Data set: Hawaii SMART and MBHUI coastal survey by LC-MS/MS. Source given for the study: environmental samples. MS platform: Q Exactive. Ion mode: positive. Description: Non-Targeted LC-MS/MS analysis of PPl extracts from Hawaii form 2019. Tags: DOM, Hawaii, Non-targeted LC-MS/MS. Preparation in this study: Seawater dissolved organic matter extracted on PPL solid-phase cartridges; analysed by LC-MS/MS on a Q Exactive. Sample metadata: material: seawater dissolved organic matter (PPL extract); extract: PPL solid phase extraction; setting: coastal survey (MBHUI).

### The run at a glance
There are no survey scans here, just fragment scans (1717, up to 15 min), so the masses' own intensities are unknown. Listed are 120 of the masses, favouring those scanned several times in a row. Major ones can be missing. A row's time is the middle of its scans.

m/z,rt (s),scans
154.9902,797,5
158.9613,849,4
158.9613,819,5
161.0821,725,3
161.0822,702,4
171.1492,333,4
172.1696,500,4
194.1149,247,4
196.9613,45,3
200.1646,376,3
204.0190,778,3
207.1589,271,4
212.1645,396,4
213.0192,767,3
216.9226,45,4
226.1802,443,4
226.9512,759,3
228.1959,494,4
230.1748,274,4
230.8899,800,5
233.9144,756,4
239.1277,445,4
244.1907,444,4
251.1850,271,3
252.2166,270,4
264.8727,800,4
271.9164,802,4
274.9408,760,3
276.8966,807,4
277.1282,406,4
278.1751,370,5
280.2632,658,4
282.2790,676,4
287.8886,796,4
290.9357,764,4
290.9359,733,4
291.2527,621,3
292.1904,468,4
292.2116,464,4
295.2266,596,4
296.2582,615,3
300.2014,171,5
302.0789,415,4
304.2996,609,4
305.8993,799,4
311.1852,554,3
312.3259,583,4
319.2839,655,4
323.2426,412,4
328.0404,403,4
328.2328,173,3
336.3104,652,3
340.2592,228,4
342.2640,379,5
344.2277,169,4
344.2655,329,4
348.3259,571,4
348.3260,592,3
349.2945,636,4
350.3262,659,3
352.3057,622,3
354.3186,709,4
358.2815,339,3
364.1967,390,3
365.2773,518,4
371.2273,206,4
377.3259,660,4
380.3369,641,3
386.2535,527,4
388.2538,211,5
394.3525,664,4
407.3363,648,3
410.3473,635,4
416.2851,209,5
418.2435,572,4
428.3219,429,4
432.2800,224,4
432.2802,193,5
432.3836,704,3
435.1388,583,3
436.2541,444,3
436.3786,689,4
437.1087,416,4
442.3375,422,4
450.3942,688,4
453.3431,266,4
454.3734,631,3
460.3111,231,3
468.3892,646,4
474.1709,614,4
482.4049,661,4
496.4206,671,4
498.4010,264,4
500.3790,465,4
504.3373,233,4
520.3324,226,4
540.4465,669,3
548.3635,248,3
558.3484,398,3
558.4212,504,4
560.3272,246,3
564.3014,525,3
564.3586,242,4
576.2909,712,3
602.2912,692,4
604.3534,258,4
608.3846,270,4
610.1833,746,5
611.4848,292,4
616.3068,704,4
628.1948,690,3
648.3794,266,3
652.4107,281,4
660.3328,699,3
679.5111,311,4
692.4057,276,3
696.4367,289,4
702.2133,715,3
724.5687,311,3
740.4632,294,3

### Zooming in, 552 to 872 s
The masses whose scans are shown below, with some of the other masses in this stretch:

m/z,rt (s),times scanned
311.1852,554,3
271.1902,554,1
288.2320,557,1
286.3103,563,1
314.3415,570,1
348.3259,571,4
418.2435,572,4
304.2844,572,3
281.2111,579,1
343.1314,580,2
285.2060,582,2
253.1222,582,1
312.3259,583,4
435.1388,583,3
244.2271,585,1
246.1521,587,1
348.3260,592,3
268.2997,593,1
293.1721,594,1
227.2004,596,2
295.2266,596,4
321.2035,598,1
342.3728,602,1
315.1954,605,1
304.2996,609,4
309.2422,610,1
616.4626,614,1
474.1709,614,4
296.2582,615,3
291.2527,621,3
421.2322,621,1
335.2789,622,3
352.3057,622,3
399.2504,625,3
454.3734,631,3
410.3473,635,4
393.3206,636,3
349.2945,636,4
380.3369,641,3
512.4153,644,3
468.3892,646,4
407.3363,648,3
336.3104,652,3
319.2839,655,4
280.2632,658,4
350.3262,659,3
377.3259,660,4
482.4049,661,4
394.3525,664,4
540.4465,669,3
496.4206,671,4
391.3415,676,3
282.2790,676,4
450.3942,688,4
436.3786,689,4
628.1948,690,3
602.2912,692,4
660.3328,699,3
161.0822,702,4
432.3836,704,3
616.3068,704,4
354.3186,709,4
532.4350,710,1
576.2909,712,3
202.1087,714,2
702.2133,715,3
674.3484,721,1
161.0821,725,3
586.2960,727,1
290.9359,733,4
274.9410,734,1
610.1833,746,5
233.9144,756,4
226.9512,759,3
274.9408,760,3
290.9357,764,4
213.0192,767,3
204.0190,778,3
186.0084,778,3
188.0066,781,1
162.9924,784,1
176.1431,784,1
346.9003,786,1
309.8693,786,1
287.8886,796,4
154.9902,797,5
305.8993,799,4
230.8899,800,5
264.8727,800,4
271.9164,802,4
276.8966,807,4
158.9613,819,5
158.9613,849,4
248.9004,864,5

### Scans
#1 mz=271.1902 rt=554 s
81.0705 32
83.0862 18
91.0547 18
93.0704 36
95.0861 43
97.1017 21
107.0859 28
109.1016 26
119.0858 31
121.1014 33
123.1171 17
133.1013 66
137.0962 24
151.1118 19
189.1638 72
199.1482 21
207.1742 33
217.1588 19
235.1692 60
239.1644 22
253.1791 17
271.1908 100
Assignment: Ion formula C15H27O4+; adduct and structure open. Likely class: Fatty Acyls.
Fragment ions: 81.0705 C6H9+; 83.0862 C6H11+; 91.0547 C7H7+; 93.0704 C7H9+; 95.0861 C7H11+; 97.1017 C7H13+; 107.0859 C8H11+; 109.1016 C8H13+; 119.0858 C9H11+; 121.1014 C9H13+; 123.1171 C9H15+; 133.1013 C10H13+; 137.0962 C9H13O+; 151.1118 C10H15O+; 189.1638 C14H21+; 199.1482 C15H19+; 207.1742 C14H23O+ loss of CH2O2 + H2O; 217.1588 C15H21O+ loss of 3 H2O; 235.1692 C15H23O2+ loss of 2 H2O; 239.1644 C14H23O3+ loss of CH4O; 271.1908 C15H27O4+ precursor

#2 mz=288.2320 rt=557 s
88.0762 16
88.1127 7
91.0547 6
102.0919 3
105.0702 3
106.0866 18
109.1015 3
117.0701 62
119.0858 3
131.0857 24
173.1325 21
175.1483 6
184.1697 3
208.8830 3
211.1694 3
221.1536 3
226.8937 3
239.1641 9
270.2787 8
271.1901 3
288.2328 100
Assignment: Ion formula C19H30NO+; adduct and structure open.
Fragment ions: 88.0762 C4H10NO+; 88.1127 C5H14N+; 91.0547 C7H7+; 102.0919 C5H12NO+; 105.0702 C8H9+; 109.1015 C8H13+; 117.0701 C9H9+; 119.0858 C9H11+; 131.0857 C10H11+; 173.1325 C13H17+; 175.1483 C13H19+; 184.1697 C11H22NO+; 288.2328 C19H30NO+ precursor

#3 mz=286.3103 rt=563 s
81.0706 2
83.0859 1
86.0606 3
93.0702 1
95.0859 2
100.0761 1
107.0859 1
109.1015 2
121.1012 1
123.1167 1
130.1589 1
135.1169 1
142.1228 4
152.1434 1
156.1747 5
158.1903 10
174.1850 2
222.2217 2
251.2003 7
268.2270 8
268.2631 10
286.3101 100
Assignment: Ion formula C18H40NO+; adduct and structure open.

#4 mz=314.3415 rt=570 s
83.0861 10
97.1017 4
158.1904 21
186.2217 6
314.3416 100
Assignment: Ion formula C20H44NO+; adduct and structure open.
Fragment ions: 83.0861 C6H11+; 97.1017 C7H13+; 158.1904 C10H24N+; 186.2217 C12H28N+; 314.3416 C20H44NO+ precursor

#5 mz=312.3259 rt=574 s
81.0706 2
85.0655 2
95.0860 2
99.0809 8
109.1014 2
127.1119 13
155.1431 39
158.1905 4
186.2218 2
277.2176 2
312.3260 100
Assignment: Ion formula C20H42NO+; adduct and structure open.
Fragment ions: 81.0706 C6H9+; 85.0655 C5H9O+; 95.0860 C7H11+; 99.0809 C6H11O+; 109.1014 C8H13+; 127.1119 C8H15O+; 155.1431 C10H19O+; 158.1905 C10H24N+; 186.2218 C12H28N+; 312.3260 C20H42NO+ precursor

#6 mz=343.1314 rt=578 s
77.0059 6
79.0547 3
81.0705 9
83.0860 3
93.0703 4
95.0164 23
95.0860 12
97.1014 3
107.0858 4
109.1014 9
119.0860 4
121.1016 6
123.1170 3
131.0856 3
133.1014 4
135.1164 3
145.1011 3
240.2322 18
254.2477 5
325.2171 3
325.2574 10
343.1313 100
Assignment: By mass alone: 145.1011 C11H13+, 133.1014 C10H13+, 131.0856 C10H11+, 123.1170 C9H15+, 121.1016 C9H13+, 119.0860 C9H11+, 109.1014 C8H13+, 107.0858 C8H11+, 97.1014 C7H13+, 95.0860 C7H11+, 93.0703 C7H9+, 83.0860 C6H11+, 81.0705 C6H9+, 79.0547 C6H7+. No confident formula. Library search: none.

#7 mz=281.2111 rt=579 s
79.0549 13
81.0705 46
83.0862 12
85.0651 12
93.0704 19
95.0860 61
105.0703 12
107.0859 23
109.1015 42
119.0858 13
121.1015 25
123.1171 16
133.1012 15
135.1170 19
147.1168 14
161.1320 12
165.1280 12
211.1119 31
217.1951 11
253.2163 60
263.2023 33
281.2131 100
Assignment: Ion formula C17H29O3+; adduct and structure open.
Fragment ions: 79.0549 C6H7+; 81.0705 C6H9+; 83.0862 C6H11+; 85.0651 C5H9O+; 93.0704 C7H9+; 95.0860 C7H11+; 105.0703 C8H9+; 107.0859 C8H11+; 109.1015 C8H13+; 119.0858 C9H11+; 121.1015 C9H13+; 123.1171 C9H15+; 133.1012 C10H13+; 135.1170 C10H15+; 147.1168 C11H15+; 161.1320 C12H17+; 165.1280 C11H17O+; 217.1951 C16H25+ loss of CH2O2 + H2O; 253.2163 C16H29O2+ loss of CO; 263.2023 C17H27O2+ loss of H2O; 281.2131 C17H29O3+ precursor

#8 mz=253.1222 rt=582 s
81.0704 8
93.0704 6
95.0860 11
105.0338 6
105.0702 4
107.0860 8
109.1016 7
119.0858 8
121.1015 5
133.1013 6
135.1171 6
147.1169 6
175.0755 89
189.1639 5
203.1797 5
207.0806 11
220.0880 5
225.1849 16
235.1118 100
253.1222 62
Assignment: C17H17O2+; most likely C17H16O2 as [M+H]+. No structure assigned.
Fragment ions: 81.0704 C6H9+; 93.0704 C7H9+; 95.0860 C7H11+; 105.0338 C7H5O+; 105.0702 C8H9+; 107.0860 C8H11+; 119.0858 C9H11+; 121.1015 C9H13+; 133.1013 C10H13+; 175.0755 C11H11O2+ loss of C6H6; 207.0806 C15H11O+ loss of C2H6O; 235.1118 C17H15O+ loss of H2O; 253.1222 C17H17O2+ precursor

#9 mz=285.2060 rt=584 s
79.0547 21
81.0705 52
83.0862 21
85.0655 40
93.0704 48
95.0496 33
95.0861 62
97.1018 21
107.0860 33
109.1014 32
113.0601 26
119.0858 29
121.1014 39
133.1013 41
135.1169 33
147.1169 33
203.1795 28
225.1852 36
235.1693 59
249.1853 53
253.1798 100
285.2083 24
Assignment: C16H29O4+; most likely C16H28O4 as [M+H]+. No structure assigned.
Fragment ions: 79.0547 C6H7+; 81.0705 C6H9+; 83.0862 C6H11+; 85.0655 C5H9O+; 93.0704 C7H9+; 95.0496 C6H7O+; 95.0861 C7H11+; 97.1018 C7H13+; 107.0860 C8H11+; 109.1014 C8H13+; 113.0601 C6H9O2+; 119.0858 C9H11+; 121.1014 C9H13+; 133.1013 C10H13+; 135.1169 C10H15+; 147.1169 C11H15+; 203.1795 C15H23+; 225.1852 C14H25O2+ loss of C2H4O2; 235.1693 C15H23O2+; 249.1853 C16H25O2+ loss of 2 H2O; 253.1798 C15H25O3+ loss of CH4O; 285.2083 C16H29O4+ precursor

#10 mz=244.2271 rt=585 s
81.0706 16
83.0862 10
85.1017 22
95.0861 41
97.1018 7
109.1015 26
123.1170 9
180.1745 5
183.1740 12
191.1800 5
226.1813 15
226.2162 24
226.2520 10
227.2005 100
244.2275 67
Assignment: Ion formula C14H30NO2+; adduct and structure open. Likely class: Organonitrogen compounds.
Fragment ions: 81.0706 C6H9+; 83.0862 C6H11+; 85.1017 C6H13+; 95.0861 C7H11+; 97.1018 C7H13+; 109.1015 C8H13+; 123.1170 C9H15+; 180.1745 C12H22N+; 183.1740 C12H23O+ loss of C2H7NO; 191.1800 C14H23+ loss of 2 H2O + NH3; 227.2005 C14H27O2+ loss of NH3; 244.2275 C14H30NO2+ precursor

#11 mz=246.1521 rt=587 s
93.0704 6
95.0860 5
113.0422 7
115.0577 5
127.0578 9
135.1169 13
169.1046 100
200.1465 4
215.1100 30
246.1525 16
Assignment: Ion formula C12H24NO2S+; adduct and structure open. Likely class: Carboxylic acids and derivatives.
Fragment ions: 93.0704 C7H9+; 95.0860 C7H11+; 113.0422 C6H9S+; 115.0577 C6H11S+; 127.0578 C7H11S+; 135.1169 C10H15+; 169.1046 C10H17S+ loss of C2H7NO2; 200.1465 C11H22NS+ loss of CH2O2; 215.1100 C11H19O2S+ loss of CH5N; 246.1525 C12H24NO2S+ precursor

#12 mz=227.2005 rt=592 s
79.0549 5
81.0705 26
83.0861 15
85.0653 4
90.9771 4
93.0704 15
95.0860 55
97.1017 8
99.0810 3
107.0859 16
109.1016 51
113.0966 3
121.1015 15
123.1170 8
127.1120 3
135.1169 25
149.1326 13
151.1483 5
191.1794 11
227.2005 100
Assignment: C14H27O2+; most likely C14H26O2 as [M+H]+. No structure assigned.
Fragment ions: 79.0549 C6H7+; 81.0705 C6H9+; 83.0861 C6H11+; 85.0653 C5H9O+; 93.0704 C7H9+; 95.0860 C7H11+; 97.1017 C7H13+; 99.0810 C6H11O+; 107.0859 C8H11+; 109.1016 C8H13+; 113.0966 C7H13O+; 121.1015 C9H13+; 123.1170 C9H15+; 127.1120 C8H15O+; 149.1326 C11H17+; 151.1483 C11H19+ loss of C3H8O2; 191.1794 C14H23+ loss of 2 H2O; 227.2005 C14H27O2+ precursor
Possible structures for C14H26O2 [M+H]+ (probability): 14-hydroxytetradec-9-en-2-one, CC(=O)CCCCCCC=CCCCCO (0.26); none of these (0.74)

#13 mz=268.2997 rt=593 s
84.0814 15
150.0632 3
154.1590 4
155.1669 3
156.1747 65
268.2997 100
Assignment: Ion formula C18H38N+; adduct and structure open.
Fragment ions: 84.0814 C5H10N+; 154.1590 C10H20N+; 156.1747 C10H22N+; 268.2997 C18H38N+ precursor

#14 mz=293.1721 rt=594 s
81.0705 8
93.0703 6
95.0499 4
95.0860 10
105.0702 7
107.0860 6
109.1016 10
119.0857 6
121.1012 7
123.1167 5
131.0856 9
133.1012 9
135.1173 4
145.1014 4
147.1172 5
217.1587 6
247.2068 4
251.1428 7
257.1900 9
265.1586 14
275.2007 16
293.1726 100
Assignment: C15H26NaO4+; most likely C15H26O4 as [M+Na]+. No structure assigned.
Fragment ions: 81.0705 C6H9+; 93.0703 C7H9+; 95.0499 C6H7O+; 95.0860 C7H11+; 105.0702 C8H9+; 107.0860 C8H11+; 109.1016 C8H13+; 119.0857 C9H11+; 121.1012 C9H13+; 123.1167 C9H15+; 131.0856 C10H11+; 133.1012 C10H13+; 135.1173 C10H15+; 145.1014 C11H13+; 147.1172 C11H15+; 217.1587 C15H21O+; 293.1726 C15H26NaO4+ precursor

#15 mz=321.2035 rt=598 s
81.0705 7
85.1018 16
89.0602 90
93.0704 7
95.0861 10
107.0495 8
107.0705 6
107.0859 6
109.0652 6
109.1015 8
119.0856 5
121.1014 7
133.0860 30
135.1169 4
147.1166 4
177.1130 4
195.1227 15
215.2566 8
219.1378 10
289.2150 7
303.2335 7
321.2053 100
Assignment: By mass alone: 121.1014 C9H13+, 119.0856 C9H11+, 109.1015 C8H13+, 109.0652 C7H9O+, 107.0859 C8H11+, 107.0705 C4H11O3+, 107.0495 C7H7O+, 95.0861 C7H11+, 93.0704 C7H9+, 89.0602 C4H9O2+, 85.1018 C6H13+, 81.0705 C6H9+. Candidate ion formulas, none certain: C17H30NaO4+ 0.14. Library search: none.

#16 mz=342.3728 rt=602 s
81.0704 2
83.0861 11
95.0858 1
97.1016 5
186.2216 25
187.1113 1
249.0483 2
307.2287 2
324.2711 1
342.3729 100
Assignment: Ion formula C22H48NO+; adduct and structure open.
Fragment ions: 81.0704 C6H9+; 83.0861 C6H11+; 95.0858 C7H11+; 97.1016 C7H13+; 186.2216 C12H28N+; 342.3729 C22H48NO+ precursor
Possible structures for C22H48NO [M]+ (probability): CCCCCCCCCC[N+](C)(C)CCCCCCCCCCO (in silico) (0.13); decyl-(2-hydroxydecyl)-dimethylazanium, CCCCCCCCCC[N+](C)(C)CC(O)CCCCCCCC (0.08); none of these (0.79)

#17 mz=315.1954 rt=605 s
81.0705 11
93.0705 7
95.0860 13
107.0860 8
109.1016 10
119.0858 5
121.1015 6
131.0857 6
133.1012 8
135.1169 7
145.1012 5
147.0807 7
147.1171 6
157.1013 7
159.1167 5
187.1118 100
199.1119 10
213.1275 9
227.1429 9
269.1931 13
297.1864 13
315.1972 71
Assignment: Formula C20H26O3, ion [M+H]+. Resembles 1,4a-dimethyl-9-oxo-7-propan-2-yl-3,4,10,10a-tetrahydro-2H-phenanthrene-1-carboxylic acid (CC(C)c1ccc2c(c1)C(=O)CC1C(C)(C(=O)O)CCCC21C) but not peak for peak; possibly an isomer.
Fragment ions: 81.0705 C6H9+; 107.0860 C8H11+; 109.1016 C8H13+; 131.0857 C10H11+; 133.1012 C10H13+; 147.0807 C10H11O+; 147.1171 C11H15+; 159.1167 C12H15+; 187.1118 C13H15O+; 199.1119 C14H15O+; 213.1275 C15H17O+; 227.1429 C16H19O+ loss of C4H8O2; 315.1972 C20H27O3+ precursor

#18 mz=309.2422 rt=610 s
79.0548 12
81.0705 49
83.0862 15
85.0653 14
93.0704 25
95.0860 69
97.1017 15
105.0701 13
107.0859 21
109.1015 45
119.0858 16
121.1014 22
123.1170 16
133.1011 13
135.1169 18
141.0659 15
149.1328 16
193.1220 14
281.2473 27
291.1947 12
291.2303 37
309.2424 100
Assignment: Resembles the [M+H]+ spectrum of FA 20:3 (m/z 307.2632); the precursor differs by +O -CH2. That gives C19H32O3 ([M+H]+). The link is tentative.
Fragment ions: 79.0548 C6H7+; 81.0705 C6H9+; 83.0862 C6H11+; 85.0653 C5H9O+; 93.0704 C7H9+; 95.0860 C7H11+; 97.1017 C7H13+; 105.0701 C8H9+; 107.0859 C8H11+; 109.1015 C8H13+; 119.0858 C9H11+; 121.1014 C9H13+; 123.1170 C9H15+; 133.1011 C10H13+; 135.1169 C10H15+; 149.1328 C11H17+; 193.1220 C12H17O2+; 309.2424 C19H33O3+ precursor

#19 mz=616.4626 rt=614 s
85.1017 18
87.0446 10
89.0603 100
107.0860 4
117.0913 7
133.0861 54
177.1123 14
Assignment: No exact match. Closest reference: Polidocanol, CCCCCCCCCCCCOCCOCCOCCOCCOCCOCCOCCOCCOCCO ([M+NH4]+ 600.4681), shifted by +15.9949 (+O). So [M+NH4]+ of C30H62O11. The link is tentative.
Fragment ions: 85.1017 C6H13+; 87.0446 C4H7O2+; 89.0603 C4H9O2+; 117.0913 C6H13O2+; 133.0861 C6H13O3+; 177.1123 C8H17O4+

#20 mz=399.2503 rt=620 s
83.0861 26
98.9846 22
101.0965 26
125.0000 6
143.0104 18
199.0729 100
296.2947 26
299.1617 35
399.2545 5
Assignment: Tentative: Tri(butoxyethyl)phosphate (C18H39O7P, [M+H]+), C(CCC)OCCOP(=O)(OCCOCCCC)OCCOCCCC, or a close isomer.
Fragment ions: 83.0861 C6H11+; 98.9846 H4O4P+; 101.0965 C6H13O+; 125.0000 C2H6O4P+; 143.0104 C2H8O5P+; 199.0729 C6H16O5P+; 299.1617 C12H28O6P+; 399.2545 C18H40O7P+ precursor

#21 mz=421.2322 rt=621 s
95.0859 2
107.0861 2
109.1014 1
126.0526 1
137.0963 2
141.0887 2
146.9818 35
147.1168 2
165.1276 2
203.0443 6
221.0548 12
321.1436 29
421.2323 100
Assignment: Elutes with scan 20, and the two masses fit one molecule, C18H39O7P, as [M+H]+ there and [M+Na]+ here. The ion is then C18H39NaO7P+.
Fragment ions: 95.0859 C7H11+; 107.0861 C8H11+; 109.1014 C8H13+; 137.0963 C9H13O+; 141.0887 C6H14NaO2+; 146.9818 C2H5NaO4P+; 147.1168 C11H15+; 165.1276 C11H17O+; 203.0443 C6H13NaO4P+; 221.0548 C6H15NaO5P+; 321.1436 C12H27NaO6P+; 421.2323 C18H39NaO7P+ precursor
Possible structures for C18H39O7P [M+Na]+ (probability): Tri(butoxyethyl)phosphate, CCCCOCCOP(=O)(OCCOCCCC)OCCOCCCC (0.17); none of these (0.83)

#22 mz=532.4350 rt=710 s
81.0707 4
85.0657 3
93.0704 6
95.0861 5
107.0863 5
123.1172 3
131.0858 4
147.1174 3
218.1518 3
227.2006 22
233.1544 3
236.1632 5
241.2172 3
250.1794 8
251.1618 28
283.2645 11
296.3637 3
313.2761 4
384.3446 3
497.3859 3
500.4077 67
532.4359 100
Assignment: By mass alone: 131.0858 C10H11+, 107.0863 C8H11+, 95.0861 C7H11+, 93.0704 C7H9+, 81.0707 C6H9+. No confident formula. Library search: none.

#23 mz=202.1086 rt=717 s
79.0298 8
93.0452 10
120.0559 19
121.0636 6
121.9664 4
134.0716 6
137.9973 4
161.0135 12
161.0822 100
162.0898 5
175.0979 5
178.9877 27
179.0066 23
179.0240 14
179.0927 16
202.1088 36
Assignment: Best ion formula, uncertain: C10H12N5+.
Fragment ions: 79.0298 C4H3N2+; 93.0452 C5H5N2+; 120.0559 C6H6N3+ loss of C4H6N2; 134.0716 C7H8N3+ loss of C3H4N2; 161.0822 C8H9N4+ loss of C2H3N; 175.0979 C9H11N4+ loss of HCN; 202.1088 C10H12N5+ precursor

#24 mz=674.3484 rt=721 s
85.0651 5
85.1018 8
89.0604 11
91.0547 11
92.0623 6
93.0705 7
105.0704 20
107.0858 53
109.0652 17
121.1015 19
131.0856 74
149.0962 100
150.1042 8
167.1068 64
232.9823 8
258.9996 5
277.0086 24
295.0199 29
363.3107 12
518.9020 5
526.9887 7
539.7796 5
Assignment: By mass alone: 131.0856 C10H11+, 121.1015 C9H13+, 109.0652 C7H9O+, 107.0858 C8H11+, 105.0704 C8H9+, 93.0705 C7H9+, 91.0547 C7H7+, 89.0604 C4H9O2+, 85.1018 C6H13+, 85.0651 C5H9O+. No confident formula. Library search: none.

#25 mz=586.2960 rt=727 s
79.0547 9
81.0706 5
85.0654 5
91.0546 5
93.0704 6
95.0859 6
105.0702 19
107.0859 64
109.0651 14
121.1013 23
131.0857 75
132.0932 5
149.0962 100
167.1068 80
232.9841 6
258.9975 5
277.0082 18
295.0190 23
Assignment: By mass alone: 131.0857 C10H11+, 121.1013 C9H13+, 109.0651 C7H9O+, 107.0859 C8H11+, 105.0702 C8H9+, 95.0859 C7H11+, 93.0704 C7H9+, 91.0546 C7H7+, 79.0547 C6H7+. Candidate ion formulas, none certain: C27H44N3O11+ 0.16. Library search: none.

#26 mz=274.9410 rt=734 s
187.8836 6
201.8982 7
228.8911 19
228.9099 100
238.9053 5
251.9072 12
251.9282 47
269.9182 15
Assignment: Reads as inorganic or metal-containing ion.

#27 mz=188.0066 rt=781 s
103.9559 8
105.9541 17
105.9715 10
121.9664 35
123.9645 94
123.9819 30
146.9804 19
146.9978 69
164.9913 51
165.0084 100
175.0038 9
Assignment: Reads as inorganic or metal-containing ion.

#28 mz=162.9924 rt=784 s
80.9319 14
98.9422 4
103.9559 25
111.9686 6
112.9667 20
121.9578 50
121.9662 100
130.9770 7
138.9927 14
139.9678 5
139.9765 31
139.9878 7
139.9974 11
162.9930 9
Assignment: Reads as inorganic or metal-containing ion.

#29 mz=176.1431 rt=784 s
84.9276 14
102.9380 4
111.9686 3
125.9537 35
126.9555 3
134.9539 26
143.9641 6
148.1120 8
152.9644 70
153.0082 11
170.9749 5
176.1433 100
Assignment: Losses from the precursor: C2H4 to 148.1120. By mass alone: 148.1120 C10H14N+. No confident formula. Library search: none.

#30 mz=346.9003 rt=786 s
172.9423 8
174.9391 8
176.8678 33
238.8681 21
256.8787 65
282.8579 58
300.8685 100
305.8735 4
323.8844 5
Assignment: Reads as inorganic or metal-containing ion.

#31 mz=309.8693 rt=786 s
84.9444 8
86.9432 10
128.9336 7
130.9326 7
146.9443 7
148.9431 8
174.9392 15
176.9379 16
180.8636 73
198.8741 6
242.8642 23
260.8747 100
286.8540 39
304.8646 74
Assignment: Reads as inorganic or metal-containing ion.

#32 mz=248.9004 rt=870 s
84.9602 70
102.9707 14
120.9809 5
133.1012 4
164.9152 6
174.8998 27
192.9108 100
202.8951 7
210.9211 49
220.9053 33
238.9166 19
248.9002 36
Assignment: Reads as inorganic or metal-containing ion.

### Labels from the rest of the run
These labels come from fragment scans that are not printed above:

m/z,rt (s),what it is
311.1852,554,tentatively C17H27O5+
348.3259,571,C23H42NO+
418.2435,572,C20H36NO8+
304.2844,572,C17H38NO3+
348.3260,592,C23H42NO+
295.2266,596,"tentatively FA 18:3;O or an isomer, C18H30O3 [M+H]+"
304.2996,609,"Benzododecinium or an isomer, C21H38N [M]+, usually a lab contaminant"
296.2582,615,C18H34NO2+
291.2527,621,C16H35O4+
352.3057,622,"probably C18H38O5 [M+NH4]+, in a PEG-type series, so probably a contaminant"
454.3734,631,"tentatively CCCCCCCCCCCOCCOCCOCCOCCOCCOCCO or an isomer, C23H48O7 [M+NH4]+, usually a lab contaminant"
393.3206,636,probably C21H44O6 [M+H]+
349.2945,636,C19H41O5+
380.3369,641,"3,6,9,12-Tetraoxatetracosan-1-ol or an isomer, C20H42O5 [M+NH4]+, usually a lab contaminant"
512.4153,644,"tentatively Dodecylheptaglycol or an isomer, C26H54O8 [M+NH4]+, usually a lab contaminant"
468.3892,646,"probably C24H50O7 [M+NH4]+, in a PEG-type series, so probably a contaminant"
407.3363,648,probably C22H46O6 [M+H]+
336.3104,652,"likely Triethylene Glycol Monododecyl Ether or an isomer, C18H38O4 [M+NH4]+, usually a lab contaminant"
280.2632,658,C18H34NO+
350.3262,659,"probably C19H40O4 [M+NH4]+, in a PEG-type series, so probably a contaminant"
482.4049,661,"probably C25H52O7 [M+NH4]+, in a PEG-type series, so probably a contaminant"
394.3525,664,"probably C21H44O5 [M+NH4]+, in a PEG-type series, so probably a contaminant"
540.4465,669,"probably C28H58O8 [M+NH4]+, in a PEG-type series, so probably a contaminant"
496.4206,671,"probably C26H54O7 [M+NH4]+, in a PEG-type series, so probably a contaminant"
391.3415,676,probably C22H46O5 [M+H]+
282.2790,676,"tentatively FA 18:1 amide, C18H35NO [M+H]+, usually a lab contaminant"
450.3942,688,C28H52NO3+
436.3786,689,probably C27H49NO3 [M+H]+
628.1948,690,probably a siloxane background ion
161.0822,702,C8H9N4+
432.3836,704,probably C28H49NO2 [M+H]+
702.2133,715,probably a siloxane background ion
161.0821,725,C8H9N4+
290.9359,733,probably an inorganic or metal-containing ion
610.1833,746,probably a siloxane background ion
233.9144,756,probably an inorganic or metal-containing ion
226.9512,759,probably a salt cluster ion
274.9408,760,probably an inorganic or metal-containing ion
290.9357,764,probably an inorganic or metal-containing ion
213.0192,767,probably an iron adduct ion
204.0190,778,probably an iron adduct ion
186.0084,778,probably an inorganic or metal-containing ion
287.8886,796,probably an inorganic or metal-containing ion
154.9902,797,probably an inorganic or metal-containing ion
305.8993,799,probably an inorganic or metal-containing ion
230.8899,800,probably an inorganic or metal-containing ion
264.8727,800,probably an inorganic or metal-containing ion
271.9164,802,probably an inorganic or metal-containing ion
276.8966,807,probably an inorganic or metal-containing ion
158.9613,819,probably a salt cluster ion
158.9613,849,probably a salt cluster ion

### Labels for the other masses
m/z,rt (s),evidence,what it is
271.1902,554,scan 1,C15H27O4+
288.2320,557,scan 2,C19H30NO+
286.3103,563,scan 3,probably C18H40NO+
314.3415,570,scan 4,C20H44NO+
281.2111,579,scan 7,C17H29O3+
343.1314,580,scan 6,unknown
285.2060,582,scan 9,probably C16H28O4 [M+H]+
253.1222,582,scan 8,probably C17H16O2 [M+H]+
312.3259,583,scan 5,C20H42NO+
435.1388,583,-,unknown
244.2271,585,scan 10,C14H30NO2+
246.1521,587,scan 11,C12H24NO2S+
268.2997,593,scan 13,C18H38N+
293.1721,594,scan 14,probably C15H26O4 [M+Na]+
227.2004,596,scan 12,probably C14H26O2 [M+H]+
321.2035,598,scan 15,unknown
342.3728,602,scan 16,C22H48NO+
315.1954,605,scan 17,"tentatively 1,4a-dimethyl-9-oxo-7-propan-2-yl-3,4,10,10a-tetrahydro-2H-phenanthrene-1-carboxylic acid or an isomer, C20H26O3 [M+H]+"
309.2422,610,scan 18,probably C19H32O3 [M+H]+
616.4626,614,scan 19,"probably C30H62O11 [M+NH4]+, in a PEG-type series, so probably a contaminant"
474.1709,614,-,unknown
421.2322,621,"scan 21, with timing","probably [M+Na]+ of the molecule that gives 399.2504 (tentatively Tri(butoxyethyl)phosphate or an isomer), usually a lab contaminant"
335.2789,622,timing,"probably [M+H]+ of the molecule that gives 352.3057 (C18H38O5), in a PEG-type series, so probably a contaminant"
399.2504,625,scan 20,"tentatively Tri(butoxyethyl)phosphate or an isomer, C18H39O7P [M+H]+, usually a lab contaminant"
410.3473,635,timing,probably [M+NH4]+ of the molecule that gives 393.3206 (C21H44O6)
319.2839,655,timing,"probably [M+H]+ of the molecule that gives 336.3104 (likely Triethylene Glycol Monododecyl Ether or an isomer), usually a lab contaminant"
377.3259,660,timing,"probably [M+H]+ of the molecule that gives 394.3525 (C21H44O5), in a PEG-type series, so probably a contaminant"
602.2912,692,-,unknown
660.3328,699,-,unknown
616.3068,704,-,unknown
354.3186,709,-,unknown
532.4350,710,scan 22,unknown
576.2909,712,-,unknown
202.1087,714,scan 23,tentatively C10H12N5+
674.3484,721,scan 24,unknown
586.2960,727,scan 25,unknown
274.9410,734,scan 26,probably an inorganic or metal-containing ion
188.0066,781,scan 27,probably an inorganic or metal-containing ion
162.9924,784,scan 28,probably an inorganic or metal-containing ion
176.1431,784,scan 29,unknown
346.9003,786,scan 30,probably an inorganic or metal-containing ion
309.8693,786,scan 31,probably an inorganic or metal-containing ion
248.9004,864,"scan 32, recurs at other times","probably an inorganic or metal-containing ion (perhaps background, or a peak's tail)"

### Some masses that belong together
- At 622 s, 2 masses probably come from one molecule, C18H38O5, in a PEG-type series, so probably a contaminant: 352.3057 [M+NH4]+ and 335.2789 [M+H]+.
- At 625 s, 2 masses probably come from one molecule, tentatively Tri(butoxyethyl)phosphate or an isomer (C18H39O7P), usually a lab contaminant: 399.2504 [M+H]+ and 421.2322 [M+Na]+.
- At 636 s, 2 masses probably come from one molecule, C21H44O6: 393.3206 [M+H]+ and 410.3473 [M+NH4]+.
- At 652 s, 2 masses probably come from one molecule, likely Triethylene Glycol Monododecyl Ether or an isomer (C18H38O4), usually a lab contaminant: 336.3104 [M+NH4]+ and 319.2839 [M+H]+.
- At 664 s, 2 masses probably come from one molecule, C21H44O5, in a PEG-type series, so probably a contaminant: 394.3525 [M+NH4]+ and 377.3259 [M+H]+.